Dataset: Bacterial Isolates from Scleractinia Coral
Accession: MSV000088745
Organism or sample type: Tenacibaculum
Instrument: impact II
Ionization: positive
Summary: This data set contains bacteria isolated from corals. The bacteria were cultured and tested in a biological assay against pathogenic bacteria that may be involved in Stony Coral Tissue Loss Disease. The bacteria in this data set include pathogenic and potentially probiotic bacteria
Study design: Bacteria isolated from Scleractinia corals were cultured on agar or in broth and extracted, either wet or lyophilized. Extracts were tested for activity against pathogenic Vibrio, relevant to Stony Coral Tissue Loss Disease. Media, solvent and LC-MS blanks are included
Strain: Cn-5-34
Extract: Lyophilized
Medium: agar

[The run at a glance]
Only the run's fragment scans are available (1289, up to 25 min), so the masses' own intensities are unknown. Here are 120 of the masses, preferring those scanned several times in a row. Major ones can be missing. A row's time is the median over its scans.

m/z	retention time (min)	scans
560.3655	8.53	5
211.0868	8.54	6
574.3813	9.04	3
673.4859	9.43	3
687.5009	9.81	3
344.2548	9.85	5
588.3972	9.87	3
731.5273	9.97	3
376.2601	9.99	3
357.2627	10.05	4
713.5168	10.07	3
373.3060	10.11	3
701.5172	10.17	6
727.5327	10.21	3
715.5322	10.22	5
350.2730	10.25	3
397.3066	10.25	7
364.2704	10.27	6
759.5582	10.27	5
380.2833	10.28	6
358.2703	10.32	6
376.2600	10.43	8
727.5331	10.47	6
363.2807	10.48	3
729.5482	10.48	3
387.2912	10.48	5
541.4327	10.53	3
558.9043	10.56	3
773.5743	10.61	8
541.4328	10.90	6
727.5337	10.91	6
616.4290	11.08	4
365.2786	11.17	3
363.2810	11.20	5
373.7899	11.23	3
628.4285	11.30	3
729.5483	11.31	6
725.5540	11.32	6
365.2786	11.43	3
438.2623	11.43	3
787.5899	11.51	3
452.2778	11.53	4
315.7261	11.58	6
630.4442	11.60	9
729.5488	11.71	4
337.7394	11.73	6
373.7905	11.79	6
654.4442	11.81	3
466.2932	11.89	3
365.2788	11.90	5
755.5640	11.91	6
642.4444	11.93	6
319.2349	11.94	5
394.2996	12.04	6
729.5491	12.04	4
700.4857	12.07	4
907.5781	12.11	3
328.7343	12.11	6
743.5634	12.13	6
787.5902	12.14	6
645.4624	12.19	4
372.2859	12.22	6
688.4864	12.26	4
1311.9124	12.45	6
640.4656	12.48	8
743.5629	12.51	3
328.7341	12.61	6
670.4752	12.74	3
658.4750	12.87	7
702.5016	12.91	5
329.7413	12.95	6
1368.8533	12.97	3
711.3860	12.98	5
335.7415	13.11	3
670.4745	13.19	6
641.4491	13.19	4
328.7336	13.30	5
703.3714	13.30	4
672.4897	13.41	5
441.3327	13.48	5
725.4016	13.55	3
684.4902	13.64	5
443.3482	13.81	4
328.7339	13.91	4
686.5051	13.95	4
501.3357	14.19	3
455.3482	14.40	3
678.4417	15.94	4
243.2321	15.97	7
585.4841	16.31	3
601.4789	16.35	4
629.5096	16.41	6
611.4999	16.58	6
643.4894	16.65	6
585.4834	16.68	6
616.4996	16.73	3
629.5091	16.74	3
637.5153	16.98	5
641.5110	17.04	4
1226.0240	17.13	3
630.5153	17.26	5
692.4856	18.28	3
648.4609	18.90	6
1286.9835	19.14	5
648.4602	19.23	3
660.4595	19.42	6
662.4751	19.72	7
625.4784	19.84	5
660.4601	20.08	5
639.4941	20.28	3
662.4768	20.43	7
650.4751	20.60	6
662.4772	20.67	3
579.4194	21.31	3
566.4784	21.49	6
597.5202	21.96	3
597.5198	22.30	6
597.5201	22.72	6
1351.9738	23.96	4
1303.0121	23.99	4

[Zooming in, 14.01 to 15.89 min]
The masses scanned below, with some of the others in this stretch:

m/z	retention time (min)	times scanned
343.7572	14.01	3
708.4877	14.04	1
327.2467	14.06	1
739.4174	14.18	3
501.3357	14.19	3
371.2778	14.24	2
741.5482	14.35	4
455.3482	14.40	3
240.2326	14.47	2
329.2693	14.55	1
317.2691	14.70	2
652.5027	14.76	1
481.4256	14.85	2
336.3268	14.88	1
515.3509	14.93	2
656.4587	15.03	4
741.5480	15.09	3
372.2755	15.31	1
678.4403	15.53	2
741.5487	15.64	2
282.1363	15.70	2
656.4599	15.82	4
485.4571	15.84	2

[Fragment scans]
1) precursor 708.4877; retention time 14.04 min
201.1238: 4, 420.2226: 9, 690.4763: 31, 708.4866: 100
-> Likely formula C35H67N5O8 ([M+Na]+, ion C35H67N5NaO8+). Confidence 0.79. Class: Fatty Acyls. Another ion of the same compound would help confirm this.
Assigned peaks:
  m/z 420.2226 C18H31N5NaO5+
  m/z 690.4763 C35H65N5NaO7+
  m/z 708.4866 C35H67N5NaO8+ (precursor)

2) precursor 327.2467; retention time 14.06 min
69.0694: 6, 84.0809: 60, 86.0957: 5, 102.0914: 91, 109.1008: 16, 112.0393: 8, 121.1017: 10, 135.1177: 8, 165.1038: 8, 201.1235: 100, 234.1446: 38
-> By mass alone: 135.1177 C10H15+, 121.1017 C9H13+, 112.0393 C5H6NO2+, 109.1008 C8H13+, 84.0809 C5H10N+, 69.0694 C5H9+. Commonly read as 84.0809 (lysine or pipecolate immonium), though other structures fit.

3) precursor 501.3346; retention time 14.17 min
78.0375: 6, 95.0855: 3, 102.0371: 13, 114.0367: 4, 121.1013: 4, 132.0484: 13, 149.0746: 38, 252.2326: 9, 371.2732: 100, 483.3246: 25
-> Likely formula C26H48N2O5S ([M+H]+, ion C26H49N2O5S+). Confidence 0.98. Class: Fatty Acyls.
Possible structures for C26H48N2O5S [M+H]+ (probability):
  10% CCCCCC=CCCCCCCCC(=O)SCCNC(=O)CCNC(=O)C(O)C(C)(C)CO (in silico)
  90% not listed
Assigned peaks:
  m/z 78.0375 C2H8NS+
  m/z 102.0371 C4H8NS+
  m/z 114.0367 C5H8NS+
  m/z 132.0484 C5H10NOS+
  m/z 149.0746 C5H13N2OS+
  m/z 252.2326 C16H30NO+
  m/z 371.2732 C20H39N2O2S+
  m/z 483.3246 C26H47N2O4S+

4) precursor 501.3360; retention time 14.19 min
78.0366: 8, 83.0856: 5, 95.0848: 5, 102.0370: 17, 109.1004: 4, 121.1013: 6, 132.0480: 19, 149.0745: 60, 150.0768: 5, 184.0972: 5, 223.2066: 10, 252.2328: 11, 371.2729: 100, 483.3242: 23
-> Likely formula C26H48N2O5S ([M+H]+, ion C26H49N2O5S+). Confidence 0.98. Class: Fatty Acyls.
Possible structures for C26H48N2O5S [M+H]+ (probability):
  10% CCCCCC=CCCCCCCCC(=O)SCCNC(=O)CCNC(=O)C(O)C(C)(C)CO (in silico)
  90% not listed
Assigned peaks:
  m/z 78.0366 C2H8NS+
  m/z 83.0856 C6H11+
  m/z 95.0848 C7H11+
  m/z 102.0370 C4H8NS+
  m/z 109.1004 C8H13+
  m/z 121.1013 C9H13+
  m/z 132.0480 C5H10NOS+
  m/z 149.0745 C5H13N2OS+
  m/z 184.0972 C9H14NO3+
  m/z 223.2066 C15H27O+
  m/z 252.2328 C16H30NO+
  m/z 371.2729 C20H39N2O2S+
  m/z 483.3242 C26H47N2O4S+

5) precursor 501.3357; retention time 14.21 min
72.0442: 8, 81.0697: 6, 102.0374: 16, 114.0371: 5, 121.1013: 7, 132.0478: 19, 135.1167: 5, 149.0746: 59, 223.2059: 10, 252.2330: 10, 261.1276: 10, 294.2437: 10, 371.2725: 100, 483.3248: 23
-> Likely formula C26H48N2O5S ([M+H]+, ion C26H49N2O5S+). Confidence 0.98. Class: Fatty Acyls.
Possible structures for C26H48N2O5S [M+H]+ (probability):
  10% CCCCCC=CCCCCCCCC(=O)SCCNC(=O)CCNC(=O)C(O)C(C)(C)CO (in silico)
  90% not listed
Assigned peaks:
  m/z 72.0442 C3H6NO+
  m/z 81.0697 C6H9+
  m/z 102.0374 C4H8NS+
  m/z 114.0371 C5H8NS+
  m/z 121.1013 C9H13+
  m/z 132.0478 C5H10NOS+
  m/z 135.1167 C10H15+
  m/z 149.0746 C5H13N2OS+
  m/z 223.2059 C15H27O+
  m/z 252.2330 C16H30NO+
  m/z 294.2437 C18H32NO2+
  m/z 371.2725 C20H39N2O2S+
  m/z 483.3248 C26H47N2O4S+

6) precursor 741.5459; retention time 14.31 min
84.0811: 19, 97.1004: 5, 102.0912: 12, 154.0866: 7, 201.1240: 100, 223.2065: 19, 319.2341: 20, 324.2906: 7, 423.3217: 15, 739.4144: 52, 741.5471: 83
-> By mass alone: 154.0866 C8H12NO2+, 84.0811 C5H10N+. Commonly read as 84.0811 (lysine or pipecolate immonium), though other structures fit.

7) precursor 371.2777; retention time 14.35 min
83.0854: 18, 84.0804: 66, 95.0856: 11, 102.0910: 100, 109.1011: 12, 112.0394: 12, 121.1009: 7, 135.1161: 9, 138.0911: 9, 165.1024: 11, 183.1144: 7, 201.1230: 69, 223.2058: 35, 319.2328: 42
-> By mass alone: 135.1161 C10H15+, 121.1009 C9H13+, 112.0394 C5H6NO2+, 109.1011 C8H13+, 95.0856 C7H11+, 84.0804 C5H10N+, 83.0854 C6H11+. Commonly read as 84.0804 (lysine or pipecolate immonium), though other structures fit.

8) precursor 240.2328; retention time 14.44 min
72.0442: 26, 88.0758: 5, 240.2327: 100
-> Likely formula C15H29NO ([M+H]+, ion C15H30NO+). Confidence 0.86.
Assigned peaks:
  m/z 72.0442 C3H6NO+
  m/z 88.0758 C4H10NO+
  m/z 240.2327 C15H30NO+ (precursor)

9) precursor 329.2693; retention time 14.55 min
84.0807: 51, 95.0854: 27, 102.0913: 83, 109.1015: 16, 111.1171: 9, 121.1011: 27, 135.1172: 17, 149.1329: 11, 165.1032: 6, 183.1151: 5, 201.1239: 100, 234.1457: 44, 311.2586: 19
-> Mass differences fit H2O to 311.2586. By mass alone: 121.1011 C9H13+, 111.1171 C8H15+, 109.1015 C8H13+, 95.0854 C7H11+, 84.0807 C5H10N+. Commonly read as 84.0807 (lysine or pipecolate immonium), though other structures fit.

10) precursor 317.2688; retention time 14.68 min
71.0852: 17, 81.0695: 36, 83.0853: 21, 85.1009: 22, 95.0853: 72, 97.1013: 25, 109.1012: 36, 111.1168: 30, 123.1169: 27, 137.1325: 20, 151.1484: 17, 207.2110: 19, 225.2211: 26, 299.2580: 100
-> [M+H]+ of MG 15:0, C18H36O4. Confidence 0.97.
Assigned peaks:
  m/z 71.0852 C5H11+
  m/z 81.0695 C6H9+
  m/z 83.0853 C6H11+
  m/z 85.1009 C6H13+
  m/z 95.0853 C7H11+
  m/z 97.1013 C7H13+
  m/z 109.1012 C8H13+
  m/z 111.1168 C8H15+
  m/z 123.1169 C9H15+
  m/z 137.1325 C10H17+
  m/z 151.1484 C11H19+
  m/z 207.2110 C15H27+
  m/z 225.2211 C15H29O+
  m/z 299.2580 C18H35O3+

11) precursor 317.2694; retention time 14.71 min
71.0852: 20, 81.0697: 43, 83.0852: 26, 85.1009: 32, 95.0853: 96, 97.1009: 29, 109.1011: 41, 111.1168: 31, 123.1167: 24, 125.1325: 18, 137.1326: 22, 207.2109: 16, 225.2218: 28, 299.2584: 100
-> [M+H]+ of MG 15:0, C18H36O4. Confidence 0.97.
Assigned peaks:
  m/z 71.0852 C5H11+
  m/z 81.0697 C6H9+
  m/z 83.0852 C6H11+
  m/z 85.1009 C6H13+
  m/z 95.0853 C7H11+
  m/z 97.1009 C7H13+
  m/z 109.1011 C8H13+
  m/z 111.1168 C8H15+
  m/z 123.1167 C9H15+
  m/z 125.1325 C9H17+
  m/z 137.1326 C10H17+
  m/z 207.2109 C15H27+
  m/z 225.2218 C15H29O+
  m/z 299.2584 C18H35O3+

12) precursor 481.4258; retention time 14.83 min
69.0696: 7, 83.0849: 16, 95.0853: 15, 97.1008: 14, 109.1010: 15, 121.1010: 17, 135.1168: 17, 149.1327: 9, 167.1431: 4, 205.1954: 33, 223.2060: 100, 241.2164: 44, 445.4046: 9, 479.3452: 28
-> Composition C30H57O4+; not identified further. Confidence 0.94.
Assigned peaks:
  m/z 69.0696 C5H9+
  m/z 83.0849 C6H11+
  m/z 95.0853 C7H11+
  m/z 97.1008 C7H13+
  m/z 109.1010 C8H13+
  m/z 121.1010 C9H13+
  m/z 135.1168 C10H15+
  m/z 149.1327 C11H17+
  m/z 167.1431 C11H19O+
  m/z 205.1954 C15H25+
  m/z 223.2060 C15H27O+
  m/z 241.2164 C15H29O2+
  m/z 445.4046 C30H53O2+

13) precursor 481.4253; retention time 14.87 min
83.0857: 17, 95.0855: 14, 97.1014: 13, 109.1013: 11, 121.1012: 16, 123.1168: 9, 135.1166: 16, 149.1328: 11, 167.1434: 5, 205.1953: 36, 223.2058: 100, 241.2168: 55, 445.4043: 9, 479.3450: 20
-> Composition C30H57O4+; not identified further. Confidence 0.94.
Assigned peaks:
  m/z 83.0857 C6H11+
  m/z 95.0855 C7H11+
  m/z 97.1014 C7H13+
  m/z 109.1013 C8H13+
  m/z 121.1012 C9H13+
  m/z 123.1168 C9H15+
  m/z 135.1166 C10H15+
  m/z 149.1328 C11H17+
  m/z 167.1434 C11H19O+
  m/z 205.1953 C15H25+
  m/z 223.2058 C15H27O+
  m/z 241.2168 C15H29O2+
  m/z 445.4043 C30H53O2+

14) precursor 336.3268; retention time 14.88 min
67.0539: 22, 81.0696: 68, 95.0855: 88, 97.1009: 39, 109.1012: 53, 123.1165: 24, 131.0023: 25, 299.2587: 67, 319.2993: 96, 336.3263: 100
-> Composition C22H42NO+; not identified further. Confidence 0.92.
Assigned peaks:
  m/z 67.0539 C5H7+
  m/z 81.0696 C6H9+
  m/z 95.0855 C7H11+
  m/z 97.1009 C7H13+
  m/z 109.1012 C8H13+
  m/z 123.1165 C9H15+
  m/z 319.2993 C22H39O+
  m/z 336.3263 C22H42NO+ (precursor)

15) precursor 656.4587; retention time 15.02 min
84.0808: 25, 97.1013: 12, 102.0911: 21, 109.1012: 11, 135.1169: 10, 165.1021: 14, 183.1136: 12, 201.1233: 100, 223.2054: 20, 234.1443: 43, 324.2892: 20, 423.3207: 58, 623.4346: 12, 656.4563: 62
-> [M+H]+ of C33H61N5O8; a weak lead is CC(C)CCCCCCCCCC=CC(=O)N(O)CCCCCNC(=O)CCC(=O)N(O)CCCCCNC(=O)CCC(=O)NO or something close to it. Confidence 0.51.
Possible structures for C33H61N5O8 [M+H]+ (probability):
  38% CC(C)CCCCCCCCCC=CC(=O)N(O)CCCCCNC(=O)CCC(=O)N(O)CCCCCNC(=O)CCC(=O)NO
  62% not listed
Assigned peaks:
  m/z 84.0808 C5H10N+
  m/z 97.1013 C7H13+
  m/z 102.0911 C5H12NO+
  m/z 109.1012 C8H13+
  m/z 135.1169 C10H15+
  m/z 183.1136 C9H15N2O2+
  m/z 223.2054 C15H27O+
  m/z 234.1443 C9H20N3O4+
  m/z 324.2892 C20H38NO2+
  m/z 423.3207 C24H43N2O4+
  m/z 656.4563 C33H62N5O8+ (precursor)

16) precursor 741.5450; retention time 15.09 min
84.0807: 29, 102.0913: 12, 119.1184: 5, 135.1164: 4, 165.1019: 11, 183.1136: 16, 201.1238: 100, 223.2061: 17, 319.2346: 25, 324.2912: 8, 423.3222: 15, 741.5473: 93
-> By mass alone: 119.1184 C5H15N2O+, 84.0807 C5H10N+. Commonly read as 84.0807 (lysine or pipecolate immonium), though other structures fit.

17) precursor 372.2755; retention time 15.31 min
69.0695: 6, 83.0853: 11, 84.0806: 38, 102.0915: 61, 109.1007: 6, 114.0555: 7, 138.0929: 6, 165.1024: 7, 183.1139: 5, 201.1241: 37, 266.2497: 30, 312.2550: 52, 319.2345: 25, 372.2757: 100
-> Tentative formulas, best first: C20H38NO5+ 0.44. Mass differences fit C2H4O2 to 312.2550. By mass alone: 114.0555 C5H8NO2+, 109.1007 C8H13+, 102.0915 C5H12NO+, 84.0806 C5H10N+, 83.0853 C6H11+, 69.0695 C5H9+. Commonly read as 84.0806 (lysine or pipecolate immonium), though other structures fit.

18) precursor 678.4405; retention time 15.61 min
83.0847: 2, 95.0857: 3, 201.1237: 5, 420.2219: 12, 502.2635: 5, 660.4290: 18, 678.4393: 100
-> Likely formula C33H61N5O8 ([M+Na]+, ion C33H61N5NaO8+). Another ion of the same compound would help confirm this. Confidence 0.73.
Assigned peaks:
  m/z 83.0847 C6H11+
  m/z 95.0857 C7H11+
  m/z 420.2219 C18H31N5NaO5+
  m/z 660.4290 C33H59N5NaO7+
  m/z 678.4393 C33H61N5NaO8+ (precursor)

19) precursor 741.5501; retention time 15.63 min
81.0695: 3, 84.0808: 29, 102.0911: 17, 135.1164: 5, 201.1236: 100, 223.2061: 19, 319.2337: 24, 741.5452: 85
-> By mass alone: 135.1164 C10H15+, 84.0808 C5H10N+. Commonly read as 84.0808 (lysine or pipecolate immonium), though other structures fit.

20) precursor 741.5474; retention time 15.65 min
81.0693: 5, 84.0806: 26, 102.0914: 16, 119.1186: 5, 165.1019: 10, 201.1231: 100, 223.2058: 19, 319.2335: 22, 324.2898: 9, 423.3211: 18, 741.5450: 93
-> By mass alone: 119.1186 C5H15N2O+, 84.0806 C5H10N+, 81.0693 C6H9+. Commonly read as 84.0806 (lysine or pipecolate immonium), though other structures fit.

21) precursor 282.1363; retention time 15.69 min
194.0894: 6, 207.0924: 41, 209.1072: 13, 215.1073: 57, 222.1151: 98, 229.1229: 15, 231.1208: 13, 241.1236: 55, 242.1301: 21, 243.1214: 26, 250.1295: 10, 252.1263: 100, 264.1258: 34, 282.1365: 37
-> Tentative formulas, best first: C13H21N3O2P+ 0.09. Mass differences fit H2O to 264.1258, CH2O to 252.1263, C2H4O2 to 222.1151.

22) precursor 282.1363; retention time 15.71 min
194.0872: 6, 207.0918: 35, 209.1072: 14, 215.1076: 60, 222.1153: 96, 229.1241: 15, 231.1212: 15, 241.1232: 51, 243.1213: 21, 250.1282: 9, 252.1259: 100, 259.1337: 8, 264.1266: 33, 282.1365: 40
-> Mass differences fit H2O to 264.1266, CH2O to 252.1259, C2H4O2 to 222.1153.

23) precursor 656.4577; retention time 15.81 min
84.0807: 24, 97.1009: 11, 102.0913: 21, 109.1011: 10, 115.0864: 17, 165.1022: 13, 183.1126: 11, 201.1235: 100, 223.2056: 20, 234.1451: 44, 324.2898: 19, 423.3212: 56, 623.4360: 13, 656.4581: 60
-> [M+H]+ of C33H61N5O8; a weak lead is CC(C)CCCCCCCCCC=CC(=O)N(O)CCCCCNC(=O)CCC(=O)N(O)CCCCCNC(=O)CCC(=O)NO or something close to it. Confidence 0.51.
Possible structures for C33H61N5O8 [M+H]+ (probability):
  38% CC(C)CCCCCCCCCC=CC(=O)N(O)CCCCCNC(=O)CCC(=O)N(O)CCCCCNC(=O)CCC(=O)NO
  62% not listed
Assigned peaks:
  m/z 84.0807 C5H10N+
  m/z 97.1009 C7H13+
  m/z 102.0913 C5H12NO+
  m/z 109.1011 C8H13+
  m/z 115.0864 C5H11N2O+
  m/z 183.1126 C9H15N2O2+
  m/z 223.2056 C15H27O+
  m/z 234.1451 C9H20N3O4+
  m/z 324.2898 C20H38NO2+
  m/z 423.3212 C24H43N2O4+
  m/z 656.4581 C33H62N5O8+ (precursor)

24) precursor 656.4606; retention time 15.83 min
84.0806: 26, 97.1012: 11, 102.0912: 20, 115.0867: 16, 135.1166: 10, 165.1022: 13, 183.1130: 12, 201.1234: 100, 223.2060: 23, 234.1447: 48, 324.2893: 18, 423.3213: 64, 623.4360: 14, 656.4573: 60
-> [M+H]+ of C33H61N5O8; a weak lead is CC(C)CCCCCCCCCC=CC(=O)N(O)CCCCCNC(=O)CCC(=O)N(O)CCCCCNC(=O)CCC(=O)NO or something close to it. Confidence 0.51.
Possible structures for C33H61N5O8 [M+H]+ (probability):
  38% CC(C)CCCCCCCCCC=CC(=O)N(O)CCCCCNC(=O)CCC(=O)N(O)CCCCCNC(=O)CCC(=O)NO
  62% not listed
Assigned peaks:
  m/z 84.0806 C5H10N+
  m/z 97.1012 C7H13+
  m/z 102.0912 C5H12NO+
  m/z 115.0867 C5H11N2O+
  m/z 135.1166 C10H15+
  m/z 183.1130 C9H15N2O2+
  m/z 223.2060 C15H27O+
  m/z 234.1447 C9H20N3O4+
  m/z 324.2893 C20H38NO2+
  m/z 423.3213 C24H43N2O4+
  m/z 656.4573 C33H62N5O8+ (precursor)

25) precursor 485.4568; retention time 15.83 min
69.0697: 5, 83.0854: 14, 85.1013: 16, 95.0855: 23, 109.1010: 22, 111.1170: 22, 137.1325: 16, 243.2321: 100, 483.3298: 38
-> Composition C30H61O4+; not identified further. Confidence 0.99.
Assigned peaks:
  m/z 69.0697 C5H9+
  m/z 83.0854 C6H11+
  m/z 85.1013 C6H13+
  m/z 95.0855 C7H11+
  m/z 109.1010 C8H13+
  m/z 111.1170 C8H15+
  m/z 137.1325 C10H17+
  m/z 243.2321 C15H31O2+

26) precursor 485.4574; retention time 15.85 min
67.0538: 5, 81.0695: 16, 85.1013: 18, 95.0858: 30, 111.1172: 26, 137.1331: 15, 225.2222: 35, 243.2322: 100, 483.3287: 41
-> Composition C30H61O4+; not identified further. Confidence 0.99.
Assigned peaks:
  m/z 67.0538 C5H7+
  m/z 81.0695 C6H9+
  m/z 85.1013 C6H13+
  m/z 95.0858 C7H11+
  m/z 111.1172 C8H15+
  m/z 137.1331 C10H17+
  m/z 225.2222 C15H29O+
  m/z 243.2322 C15H31O2+

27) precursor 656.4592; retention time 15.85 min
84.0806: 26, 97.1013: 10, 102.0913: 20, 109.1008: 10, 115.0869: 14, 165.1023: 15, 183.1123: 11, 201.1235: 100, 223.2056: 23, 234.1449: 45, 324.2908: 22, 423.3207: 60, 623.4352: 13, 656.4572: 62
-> [M+H]+ of C33H61N5O8; a weak lead is CC(C)CCCCCCCCCC=CC(=O)N(O)CCCCCNC(=O)CCC(=O)N(O)CCCCCNC(=O)CCC(=O)NO or something close to it. Confidence 0.51.
Possible structures for C33H61N5O8 [M+H]+ (probability):
  38% CC(C)CCCCCCCCCC=CC(=O)N(O)CCCCCNC(=O)CCC(=O)N(O)CCCCCNC(=O)CCC(=O)NO
  62% not listed
Assigned peaks:
  m/z 84.0806 C5H10N+
  m/z 97.1013 C7H13+
  m/z 102.0913 C5H12NO+
  m/z 109.1008 C8H13+
  m/z 115.0869 C5H11N2O+
  m/z 183.1123 C9H15N2O2+
  m/z 223.2056 C15H27O+
  m/z 234.1449 C9H20N3O4+
  m/z 324.2908 C20H38NO2+
  m/z 423.3207 C24H43N2O4+
  m/z 656.4572 C33H62N5O8+ (precursor)

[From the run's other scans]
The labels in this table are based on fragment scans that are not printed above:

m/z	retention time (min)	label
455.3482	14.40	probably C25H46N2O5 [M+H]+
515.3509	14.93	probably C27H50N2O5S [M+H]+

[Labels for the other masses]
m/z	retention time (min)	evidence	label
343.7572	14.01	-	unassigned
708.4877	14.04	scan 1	probably C35H67N5O8 [M+Na]+
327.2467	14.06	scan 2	unassigned
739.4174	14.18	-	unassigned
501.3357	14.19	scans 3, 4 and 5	probably C26H48N2O5S [M+H]+
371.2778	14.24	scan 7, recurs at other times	unassigned (perhaps background, or a peak's tail)
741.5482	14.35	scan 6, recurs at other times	unassigned (perhaps background, or a peak's tail)
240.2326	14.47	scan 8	probably C15H29NO [M+H]+
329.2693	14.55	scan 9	unassigned
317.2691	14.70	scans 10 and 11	MG 15:0, C18H36O4 [M+H]+
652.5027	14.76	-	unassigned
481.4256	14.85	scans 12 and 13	C30H57O4+
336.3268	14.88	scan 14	C22H42NO+
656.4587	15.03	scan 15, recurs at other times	tentatively CC(C)CCCCCCCCCC=CC(=O)N(O)CCCCCNC(=O)CCC(=O)N(O)CCCCCNC(=O)CCC(=O)NO or an isomer, C33H61N5O8 [M+H]+ (perhaps background, or a peak's tail)
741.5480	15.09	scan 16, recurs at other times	unassigned (perhaps background, or a peak's tail)
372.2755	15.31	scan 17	unassigned
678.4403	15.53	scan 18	probably C33H61N5O8 [M+Na]+
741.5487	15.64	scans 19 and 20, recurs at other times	unassigned (perhaps background, or a peak's tail)
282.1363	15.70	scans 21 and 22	unassigned
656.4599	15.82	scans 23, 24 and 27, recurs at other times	tentatively CC(C)CCCCCCCCCC=CC(=O)N(O)CCCCCNC(=O)CCC(=O)N(O)CCCCCNC(=O)CCC(=O)NO or an isomer, C33H61N5O8 [M+H]+ (perhaps background, or a peak's tail)
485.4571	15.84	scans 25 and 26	C30H61O4+